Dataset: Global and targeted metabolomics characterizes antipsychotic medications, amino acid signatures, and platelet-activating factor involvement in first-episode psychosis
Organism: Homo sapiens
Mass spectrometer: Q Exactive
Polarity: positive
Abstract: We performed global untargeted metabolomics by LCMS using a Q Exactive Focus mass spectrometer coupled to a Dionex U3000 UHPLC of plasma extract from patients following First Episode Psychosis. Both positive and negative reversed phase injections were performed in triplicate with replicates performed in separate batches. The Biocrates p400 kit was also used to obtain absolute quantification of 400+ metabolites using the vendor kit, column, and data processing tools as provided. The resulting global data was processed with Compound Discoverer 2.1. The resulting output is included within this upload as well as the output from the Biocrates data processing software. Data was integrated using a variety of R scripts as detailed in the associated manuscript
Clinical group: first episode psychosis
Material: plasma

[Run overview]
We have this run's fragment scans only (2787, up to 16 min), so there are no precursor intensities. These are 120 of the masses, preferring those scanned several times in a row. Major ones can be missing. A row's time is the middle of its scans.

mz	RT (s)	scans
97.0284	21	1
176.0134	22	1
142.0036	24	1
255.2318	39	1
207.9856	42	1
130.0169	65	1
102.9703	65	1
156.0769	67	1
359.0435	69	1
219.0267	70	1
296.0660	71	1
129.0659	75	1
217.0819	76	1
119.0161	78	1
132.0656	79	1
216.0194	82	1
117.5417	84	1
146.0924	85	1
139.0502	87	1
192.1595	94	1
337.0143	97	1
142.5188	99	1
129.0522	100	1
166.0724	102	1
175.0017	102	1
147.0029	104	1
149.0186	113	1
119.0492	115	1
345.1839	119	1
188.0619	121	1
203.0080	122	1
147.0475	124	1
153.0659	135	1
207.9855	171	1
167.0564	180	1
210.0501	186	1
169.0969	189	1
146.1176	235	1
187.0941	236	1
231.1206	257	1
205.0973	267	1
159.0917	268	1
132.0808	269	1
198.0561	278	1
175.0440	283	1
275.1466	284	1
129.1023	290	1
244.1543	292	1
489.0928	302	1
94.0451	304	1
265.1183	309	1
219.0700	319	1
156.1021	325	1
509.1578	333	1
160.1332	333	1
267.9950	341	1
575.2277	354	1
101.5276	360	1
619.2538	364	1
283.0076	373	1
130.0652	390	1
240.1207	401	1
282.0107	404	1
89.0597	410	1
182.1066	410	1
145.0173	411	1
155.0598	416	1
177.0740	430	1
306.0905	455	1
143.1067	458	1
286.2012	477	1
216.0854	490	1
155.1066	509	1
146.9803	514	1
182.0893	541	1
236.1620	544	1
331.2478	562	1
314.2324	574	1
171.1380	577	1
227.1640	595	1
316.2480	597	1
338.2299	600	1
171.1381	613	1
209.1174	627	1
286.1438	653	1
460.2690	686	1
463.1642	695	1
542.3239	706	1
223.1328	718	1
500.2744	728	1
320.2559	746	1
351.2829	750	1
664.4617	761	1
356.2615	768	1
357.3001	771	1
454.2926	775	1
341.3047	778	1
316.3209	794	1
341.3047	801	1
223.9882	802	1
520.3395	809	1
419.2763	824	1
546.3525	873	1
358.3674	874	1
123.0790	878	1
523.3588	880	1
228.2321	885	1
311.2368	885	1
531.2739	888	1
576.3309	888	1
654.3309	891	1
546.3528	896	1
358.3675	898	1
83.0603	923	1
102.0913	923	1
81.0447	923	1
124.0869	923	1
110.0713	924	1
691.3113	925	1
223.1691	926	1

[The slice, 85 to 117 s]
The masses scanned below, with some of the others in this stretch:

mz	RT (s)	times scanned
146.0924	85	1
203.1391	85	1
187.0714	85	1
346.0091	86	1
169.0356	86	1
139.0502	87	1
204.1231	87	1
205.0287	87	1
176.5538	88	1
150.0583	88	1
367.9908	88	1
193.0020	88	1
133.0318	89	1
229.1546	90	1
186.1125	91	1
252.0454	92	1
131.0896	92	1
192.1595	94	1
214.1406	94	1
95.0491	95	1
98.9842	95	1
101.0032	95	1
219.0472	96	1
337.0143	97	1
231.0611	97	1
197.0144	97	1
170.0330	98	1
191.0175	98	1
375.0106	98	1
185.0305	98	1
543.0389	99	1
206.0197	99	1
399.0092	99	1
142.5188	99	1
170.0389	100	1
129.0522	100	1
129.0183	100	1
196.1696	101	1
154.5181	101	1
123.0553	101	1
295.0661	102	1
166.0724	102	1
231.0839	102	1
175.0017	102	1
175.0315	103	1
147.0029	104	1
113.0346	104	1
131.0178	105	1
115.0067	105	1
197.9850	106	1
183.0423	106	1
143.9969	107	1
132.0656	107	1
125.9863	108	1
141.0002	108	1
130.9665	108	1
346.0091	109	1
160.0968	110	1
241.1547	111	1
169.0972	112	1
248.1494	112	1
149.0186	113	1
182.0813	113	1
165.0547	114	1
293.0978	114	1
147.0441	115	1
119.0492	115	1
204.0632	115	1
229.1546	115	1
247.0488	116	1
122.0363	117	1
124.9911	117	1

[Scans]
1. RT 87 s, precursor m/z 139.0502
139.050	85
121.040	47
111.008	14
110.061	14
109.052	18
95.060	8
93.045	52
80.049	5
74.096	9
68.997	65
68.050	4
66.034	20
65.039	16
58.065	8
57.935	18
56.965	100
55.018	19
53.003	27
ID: Likely formula C6H6N2O2 ([M+H]+, ion C6H7N2O2+).
Peak formulas, by exact mass: 53.003 = C3HO+ (loss of C3H6N2O) | 55.018 = C3H3O+ (loss of C3H4N2O) | 65.039 = C5H5+ (loss of CH2N2O2) | 66.034 = C4H4N+ (loss of C2H3NO2) | 68.050 = C4H6N+ (loss of C2HNO2) | 68.997 = C3HO2+ (loss of C3H6N2) | 80.049 = C5H6N+ (loss of CHNO2) | 93.045 = C5H5N2+ (loss of CH2O2) | 95.060 = C5H7N2+ (loss of CO2) | 121.040 = C6H5N2O+ (loss of H2O) | 139.050 = precursor
Candidates for C6H6N2O2 [M+H]+, with the chance of each: Urocanic acid, O=C(O)C=Cc1cnc[nH]1 24% | 5H-diazepine-4-carboxylic acid, O=C(O)C1=CN=NC=CC1 7% | 4H-diazepine-7-carboxylic acid, O=C(O)C1=NN=CCC=C1 6% | 1H-1,3-diazepine-7-carboxylic acid, O=C(O)C1=CC=CN=CN1 4% | none of these 59%

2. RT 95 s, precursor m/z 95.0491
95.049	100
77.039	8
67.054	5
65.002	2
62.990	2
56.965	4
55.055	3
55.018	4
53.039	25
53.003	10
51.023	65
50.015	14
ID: Composition C6H7O+; not identified further. Likely class: Phenols. May be an in-source fragment.
Peak formulas, by exact mass: 50.015 = C4H2+• | 51.023 = C4H3+ (loss of C2H4O) | 53.003 = C3HO+ (loss of C3H6) | 53.039 = C4H5+ (loss of C2H2O) | 55.018 = C3H3O+ (loss of C3H4) | 67.054 = C5H7+ (loss of CO) | 77.039 = C6H5+ (loss of H2O) | 95.049 = precursor

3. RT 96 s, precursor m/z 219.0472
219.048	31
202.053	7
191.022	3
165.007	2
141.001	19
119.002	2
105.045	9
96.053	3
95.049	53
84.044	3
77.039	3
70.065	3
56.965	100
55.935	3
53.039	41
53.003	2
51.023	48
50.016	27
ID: Composition C12H11O2S+; not identified further. Likely class: Benzene and substituted derivatives.
Peak formulas, by exact mass: 50.016 = C4H2+• | 51.023 = C4H3+ (loss of C8H8O2S) | 53.039 = C4H5+ (loss of C8H6O2S) | 95.049 = C6H7O+ (loss of C6H4OS) | 141.001 = C6H5O2S+ (loss of C6H6) | 219.048 = precursor

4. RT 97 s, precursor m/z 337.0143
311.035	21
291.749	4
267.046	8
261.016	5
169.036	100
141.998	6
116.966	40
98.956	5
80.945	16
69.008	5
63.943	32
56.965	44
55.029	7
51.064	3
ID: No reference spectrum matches. Formula: undetermined. By mass alone: 69.008 C2HN2O+, 55.029 C2H3N2+.

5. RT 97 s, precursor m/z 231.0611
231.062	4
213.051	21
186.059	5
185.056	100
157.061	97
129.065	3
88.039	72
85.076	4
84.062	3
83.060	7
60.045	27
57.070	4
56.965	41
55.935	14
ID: [M+H]+ of C8H10N2O6; a weak lead is 2-[4-(carboxymethyl)-2,5-dioxopiperazin-1-yl]acetic acid, O=C(O)CN1CC(=O)N(CC(=O)O)CC1=O or something close to it. Likely class: Carboxylic acids and derivatives.
Peak formulas, by exact mass: 60.045 = C2H6NO+ (loss of C6H5NO5) | 83.060 = C4H7N2+ (loss of C4H4O6) | 88.039 = C3H6NO2+ (loss of C5H5NO4) | 157.061 = C6H9N2O3+ (loss of C2H2O3) | 185.056 = C7H9N2O4+ (loss of CH2O2) | 213.051 = C8H9N2O5+ (loss of H2O) | 231.062 = precursor

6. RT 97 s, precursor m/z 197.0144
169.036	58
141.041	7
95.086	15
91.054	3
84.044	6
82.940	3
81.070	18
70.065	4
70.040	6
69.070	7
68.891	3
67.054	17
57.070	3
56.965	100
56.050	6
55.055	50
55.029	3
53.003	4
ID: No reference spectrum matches. Formula: undetermined.

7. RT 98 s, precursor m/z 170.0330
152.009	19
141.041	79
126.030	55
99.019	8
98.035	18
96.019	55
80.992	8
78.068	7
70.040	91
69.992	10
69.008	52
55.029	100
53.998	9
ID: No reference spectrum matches. Formula: undetermined. By mass alone: 99.019 C3H3N2O2+, 96.019 C3H2N3O+, 70.040 C2H4N3+, 69.008 C2HN2O+, 55.029 C2H3N2+.

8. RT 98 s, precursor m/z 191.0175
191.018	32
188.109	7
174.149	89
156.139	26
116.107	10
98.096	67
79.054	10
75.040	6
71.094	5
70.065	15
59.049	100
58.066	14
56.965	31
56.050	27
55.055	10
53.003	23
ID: Composition C5H4N4NaO3+; not identified further. Another ion of the same compound would help confirm this. Some main peaks are unassigned, so the spectrum may be mixed.

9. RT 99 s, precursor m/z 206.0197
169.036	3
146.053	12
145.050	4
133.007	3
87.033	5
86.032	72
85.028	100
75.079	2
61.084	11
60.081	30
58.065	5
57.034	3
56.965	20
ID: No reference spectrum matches. Formula: undetermined. By mass alone: 85.028 C4H5O2+, 58.065 C3H8N+. Commonly read as 85.028 (the acylcarnitine marker), though other structures fit.

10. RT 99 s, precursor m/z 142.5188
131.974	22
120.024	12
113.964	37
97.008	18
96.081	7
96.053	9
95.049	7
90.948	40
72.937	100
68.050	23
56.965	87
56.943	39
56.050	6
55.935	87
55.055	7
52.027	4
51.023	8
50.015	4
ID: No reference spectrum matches. Formula: undetermined.

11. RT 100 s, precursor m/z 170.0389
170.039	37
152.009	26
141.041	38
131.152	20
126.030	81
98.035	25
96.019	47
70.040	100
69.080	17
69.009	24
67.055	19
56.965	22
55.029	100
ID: [M+H]+ of C5H4N4O3, probably Uric acid, O=c1[nH]c(=O)c2[nH]c(O)nc2[nH]1. Likely class: Imidazopyrimidines. What was isolated is the M+1 isotope of that ion.

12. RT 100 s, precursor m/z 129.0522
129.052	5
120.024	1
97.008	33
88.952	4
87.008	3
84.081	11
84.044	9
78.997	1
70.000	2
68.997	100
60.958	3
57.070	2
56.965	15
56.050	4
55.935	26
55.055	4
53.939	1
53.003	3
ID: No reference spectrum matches. Formula: undetermined. By mass alone: 84.044 C4H6NO+.

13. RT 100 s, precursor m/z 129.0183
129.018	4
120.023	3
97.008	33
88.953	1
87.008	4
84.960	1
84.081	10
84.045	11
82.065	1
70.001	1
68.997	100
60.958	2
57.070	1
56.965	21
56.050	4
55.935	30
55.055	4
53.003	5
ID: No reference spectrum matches. Formula: undetermined. Precursor loses C2H4O2 to 68.997.

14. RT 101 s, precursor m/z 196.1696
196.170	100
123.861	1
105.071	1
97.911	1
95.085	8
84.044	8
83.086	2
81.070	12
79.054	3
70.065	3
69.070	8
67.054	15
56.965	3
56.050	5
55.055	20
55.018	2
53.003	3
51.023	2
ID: Composition C12H22NO+; not identified further.
Peak formulas, by exact mass: 51.023 = C4H3+ (loss of C8H19NO) | 53.003 = C3HO+ (loss of C9H21N) | 55.018 = C3H3O+ (loss of C9H19N) | 55.055 = C4H7+ (loss of C8H15NO) | 56.050 = C3H6N+ (loss of C9H16O) | 67.054 = C5H7+ (loss of C7H15NO) | 69.070 = C5H9+ (loss of C7H13NO) | 70.065 = C4H8N+ (loss of C8H14O) | 79.054 = C6H7+ (loss of C6H15NO) | 81.070 = C6H9+ (loss of C6H13NO) | 83.086 = C6H11+ (loss of C6H11NO) | 84.044 = C4H6NO+ (loss of C8H16) | 95.085 = C7H11+ (loss of C5H11NO) | 105.071 = C8H9+ | 196.170 = precursor

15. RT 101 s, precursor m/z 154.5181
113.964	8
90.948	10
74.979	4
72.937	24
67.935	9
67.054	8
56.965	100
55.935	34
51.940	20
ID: Likely inorganic or metal-containing ion.

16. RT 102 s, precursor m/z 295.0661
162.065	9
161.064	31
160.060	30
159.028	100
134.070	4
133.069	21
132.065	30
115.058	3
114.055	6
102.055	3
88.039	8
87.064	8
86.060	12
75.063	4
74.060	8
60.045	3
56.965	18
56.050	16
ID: Ion formula probably C10H8N8NaO2+.

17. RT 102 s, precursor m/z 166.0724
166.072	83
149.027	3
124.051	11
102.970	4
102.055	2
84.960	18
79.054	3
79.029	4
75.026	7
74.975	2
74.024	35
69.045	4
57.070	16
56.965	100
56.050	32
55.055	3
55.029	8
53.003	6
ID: Ion formula probably C6H8N5O+. The call may need more than this one scan.

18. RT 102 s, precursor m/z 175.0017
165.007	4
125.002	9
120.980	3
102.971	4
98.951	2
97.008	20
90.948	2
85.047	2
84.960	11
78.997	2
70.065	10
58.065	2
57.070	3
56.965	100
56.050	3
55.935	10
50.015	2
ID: Ion formula probably C5H4KN4O+. Another ion of the same compound would help confirm this. Some main peaks are unassigned, so the spectrum may be mixed.

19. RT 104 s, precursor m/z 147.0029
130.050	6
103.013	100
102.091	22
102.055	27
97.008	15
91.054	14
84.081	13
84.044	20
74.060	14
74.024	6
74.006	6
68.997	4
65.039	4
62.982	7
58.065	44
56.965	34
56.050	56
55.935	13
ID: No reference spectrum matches. Formula: undetermined. Precursor loses CO2 to 103.013.

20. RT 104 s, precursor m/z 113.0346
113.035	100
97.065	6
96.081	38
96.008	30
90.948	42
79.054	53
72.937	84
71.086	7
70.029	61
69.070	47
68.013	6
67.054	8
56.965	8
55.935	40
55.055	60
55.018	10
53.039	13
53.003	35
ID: Composition C4H5N2O2+; not identified further. Some main peaks are unassigned, so the spectrum may be mixed.

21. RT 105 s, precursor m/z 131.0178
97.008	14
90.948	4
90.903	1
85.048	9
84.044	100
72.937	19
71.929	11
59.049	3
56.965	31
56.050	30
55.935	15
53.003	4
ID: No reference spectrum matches. Formula: undetermined.

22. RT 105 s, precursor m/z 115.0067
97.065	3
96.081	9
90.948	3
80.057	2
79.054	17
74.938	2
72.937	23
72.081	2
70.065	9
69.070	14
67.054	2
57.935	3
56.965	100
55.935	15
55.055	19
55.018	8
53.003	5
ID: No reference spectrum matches. Formula: undetermined.

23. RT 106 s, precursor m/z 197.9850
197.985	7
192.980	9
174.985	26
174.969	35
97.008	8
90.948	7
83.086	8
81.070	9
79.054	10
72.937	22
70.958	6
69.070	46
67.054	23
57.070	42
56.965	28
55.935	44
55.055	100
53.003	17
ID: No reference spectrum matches. Formula: undetermined. Precursor loses C2H8NO4P to 56.965.

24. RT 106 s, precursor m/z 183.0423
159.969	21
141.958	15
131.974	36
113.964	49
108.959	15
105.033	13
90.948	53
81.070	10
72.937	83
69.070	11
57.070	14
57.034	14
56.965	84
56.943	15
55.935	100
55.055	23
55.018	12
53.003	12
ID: Likely iron adduct ion: FeC3H15N2O3+.

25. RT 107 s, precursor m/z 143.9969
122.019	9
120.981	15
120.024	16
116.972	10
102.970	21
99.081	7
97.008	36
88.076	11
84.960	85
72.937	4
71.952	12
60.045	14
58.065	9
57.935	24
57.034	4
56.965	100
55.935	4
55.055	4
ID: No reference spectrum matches. Formula: undetermined.

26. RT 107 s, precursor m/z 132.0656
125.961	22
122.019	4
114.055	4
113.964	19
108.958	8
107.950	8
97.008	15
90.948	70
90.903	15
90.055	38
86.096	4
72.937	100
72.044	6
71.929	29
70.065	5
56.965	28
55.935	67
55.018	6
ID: Likely formula C5H9NO3 ([M+H]+, ion C5H10NO3+). Some main peaks are unassigned, so the spectrum may be mixed.

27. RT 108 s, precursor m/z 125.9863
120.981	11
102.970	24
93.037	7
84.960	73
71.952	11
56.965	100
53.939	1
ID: Likely inorganic or metal-containing ion.

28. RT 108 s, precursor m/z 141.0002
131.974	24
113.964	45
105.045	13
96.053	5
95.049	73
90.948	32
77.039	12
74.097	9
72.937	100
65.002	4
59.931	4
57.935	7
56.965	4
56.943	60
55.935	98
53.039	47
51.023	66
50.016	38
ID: Composition C6H5O2S+; not identified further. Some main peaks are unassigned, so the spectrum may be mixed.

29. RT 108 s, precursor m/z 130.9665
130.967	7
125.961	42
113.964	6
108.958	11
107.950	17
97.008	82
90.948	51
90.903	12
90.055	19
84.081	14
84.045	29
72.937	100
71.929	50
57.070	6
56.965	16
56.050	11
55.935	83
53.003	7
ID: Likely inorganic or metal-containing ion.

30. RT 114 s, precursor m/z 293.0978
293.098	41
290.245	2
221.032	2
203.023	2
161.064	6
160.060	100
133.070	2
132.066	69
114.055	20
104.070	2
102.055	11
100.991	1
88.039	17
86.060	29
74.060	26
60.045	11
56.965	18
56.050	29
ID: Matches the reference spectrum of EDTA. Formula C10H16N2O8, ion [M+H]+, structure O=C(O)CN(CCN(CC(=O)O)CC(=O)O)CC(=O)O. Compound class: Organic acids and derivatives > Carboxylic acids and derivatives.
Peak formulas, by exact mass: 56.050 = C3H6N+ | 60.045 = C2H6NO+ | 74.060 = C3H8NO+ | 86.060 = C4H8NO+ | 88.039 = C3H6NO2+ | 102.055 = C4H8NO2+ (loss of C6H9NO6) | 114.055 = C5H8NO2+ (loss of C5H9NO6) | 132.066 = C5H10NO3+ (loss of C5H7NO5) | 160.060 = C6H10NO4+ (piece *CCN(CC(=O)O)CC(=O)O) | 293.098 = precursor

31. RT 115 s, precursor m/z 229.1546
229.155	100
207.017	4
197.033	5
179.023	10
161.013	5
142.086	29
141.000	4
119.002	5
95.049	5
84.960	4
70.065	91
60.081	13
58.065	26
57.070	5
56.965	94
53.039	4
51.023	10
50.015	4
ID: Composition C11H21N2O3+; not identified further. Likely class: Carboxylic acids and derivatives.
Peak formulas, by exact mass: 51.023 = C4H3+ (loss of C7H18N2O3) | 53.039 = C4H5+ (loss of C7H16N2O3) | 57.070 = C4H9+ (loss of C7H12N2O3) | 58.065 = C3H8N+ (loss of C8H13NO3) | 60.081 = C3H10N+ (loss of C8H11NO3) | 70.065 = C4H8N+ (loss of C7H13NO3) | 95.049 = C6H7O+ (loss of C5H14N2O2) | 142.086 = C7H12NO2+ (loss of C4H9NO) | 229.155 = precursor

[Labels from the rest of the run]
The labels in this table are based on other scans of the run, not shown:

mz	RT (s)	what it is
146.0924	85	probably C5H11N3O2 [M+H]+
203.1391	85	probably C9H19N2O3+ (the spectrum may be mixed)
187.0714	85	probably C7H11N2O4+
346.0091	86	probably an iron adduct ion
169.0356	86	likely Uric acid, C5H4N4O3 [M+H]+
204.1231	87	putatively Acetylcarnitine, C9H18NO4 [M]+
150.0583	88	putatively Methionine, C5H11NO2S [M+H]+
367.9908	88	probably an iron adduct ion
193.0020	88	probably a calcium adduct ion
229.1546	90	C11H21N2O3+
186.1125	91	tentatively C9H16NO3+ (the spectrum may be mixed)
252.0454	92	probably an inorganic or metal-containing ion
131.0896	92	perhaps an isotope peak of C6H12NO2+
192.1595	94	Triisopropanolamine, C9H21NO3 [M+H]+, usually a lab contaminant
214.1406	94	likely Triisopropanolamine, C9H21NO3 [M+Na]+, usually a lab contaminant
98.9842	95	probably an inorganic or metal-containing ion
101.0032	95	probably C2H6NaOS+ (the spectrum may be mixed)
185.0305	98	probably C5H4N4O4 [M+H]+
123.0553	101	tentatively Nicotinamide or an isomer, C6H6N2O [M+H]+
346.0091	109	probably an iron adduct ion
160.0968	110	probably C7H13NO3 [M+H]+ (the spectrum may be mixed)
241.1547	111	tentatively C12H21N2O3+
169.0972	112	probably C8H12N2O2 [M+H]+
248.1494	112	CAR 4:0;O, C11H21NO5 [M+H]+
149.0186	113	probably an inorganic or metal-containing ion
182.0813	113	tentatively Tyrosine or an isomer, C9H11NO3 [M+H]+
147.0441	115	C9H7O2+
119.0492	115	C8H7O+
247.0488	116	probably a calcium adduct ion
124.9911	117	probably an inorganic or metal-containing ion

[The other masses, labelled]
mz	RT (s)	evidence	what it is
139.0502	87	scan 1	probably C6H6N2O2 [M+H]+
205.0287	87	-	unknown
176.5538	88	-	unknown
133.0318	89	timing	probably [M+H-NH3]+ of the molecule that gives 150.0583 (putatively Methionine)
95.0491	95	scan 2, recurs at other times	C6H7O+ (perhaps background, or a peak's tail)
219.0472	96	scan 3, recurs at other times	C12H11O2S+ (perhaps background, or a peak's tail)
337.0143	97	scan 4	unknown
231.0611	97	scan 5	tentatively 2-[4-(carboxymethyl)-2,5-dioxopiperazin-1-yl]acetic acid or an isomer, C8H10N2O6 [M+H]+
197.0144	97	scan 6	unknown
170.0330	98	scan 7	unknown
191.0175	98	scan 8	probably C5H4N4NaO3+ (the spectrum may be mixed)
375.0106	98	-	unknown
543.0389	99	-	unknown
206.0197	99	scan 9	unknown
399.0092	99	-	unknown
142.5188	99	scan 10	unknown
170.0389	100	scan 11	perhaps an isotope peak of C5H5N4O3+
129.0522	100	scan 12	unknown
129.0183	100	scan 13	unknown
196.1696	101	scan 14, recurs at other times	C12H22NO+ (perhaps background, or a peak's tail)
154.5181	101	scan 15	probably an inorganic or metal-containing ion
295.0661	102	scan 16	tentatively C10H8N8NaO2+
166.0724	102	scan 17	tentatively C6H8N5O+
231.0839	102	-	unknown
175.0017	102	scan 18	tentatively C5H4KN4O+ (the spectrum may be mixed)
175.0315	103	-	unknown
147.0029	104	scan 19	unknown
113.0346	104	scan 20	probably C4H5N2O2+ (the spectrum may be mixed)
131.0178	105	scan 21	unknown
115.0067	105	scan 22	unknown
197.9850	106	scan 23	unknown
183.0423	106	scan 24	probably an iron adduct ion
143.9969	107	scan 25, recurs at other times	unknown (perhaps background, or a peak's tail)
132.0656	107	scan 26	probably C5H9NO3 [M+H]+ (the spectrum may be mixed)
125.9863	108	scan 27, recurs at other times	probably an inorganic or metal-containing ion (perhaps background, or a peak's tail)
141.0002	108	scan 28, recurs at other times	probably C6H5O2S+ (the spectrum may be mixed) (perhaps background, or a peak's tail)
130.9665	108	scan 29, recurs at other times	probably an inorganic or metal-containing ion (perhaps background, or a peak's tail)
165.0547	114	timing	probably [M+H-NH3]+ of the molecule that gives 182.0813 (tentatively Tyrosine or an isomer)
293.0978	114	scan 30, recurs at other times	putatively EDTA, C10H16N2O8 [M+H]+, usually a lab contaminant (perhaps background, or a peak's tail)
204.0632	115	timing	probably [M+Na]+ of the molecule that gives 182.0813 (tentatively Tyrosine or an isomer)
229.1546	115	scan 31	C11H21N2O3+
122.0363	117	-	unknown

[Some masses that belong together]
- At 88 s, 2 masses probably come from one molecule, putatively Methionine (C5H11NO2S): 150.0583 [M+H]+ and 133.0318 [M+H-NH3]+.
- At 113 s, 3 masses probably come from one molecule, tentatively Tyrosine or an isomer (C9H11NO3): 182.0813 [M+H]+, 204.0632 [M+Na]+ and 165.0547 [M+H-NH3]+.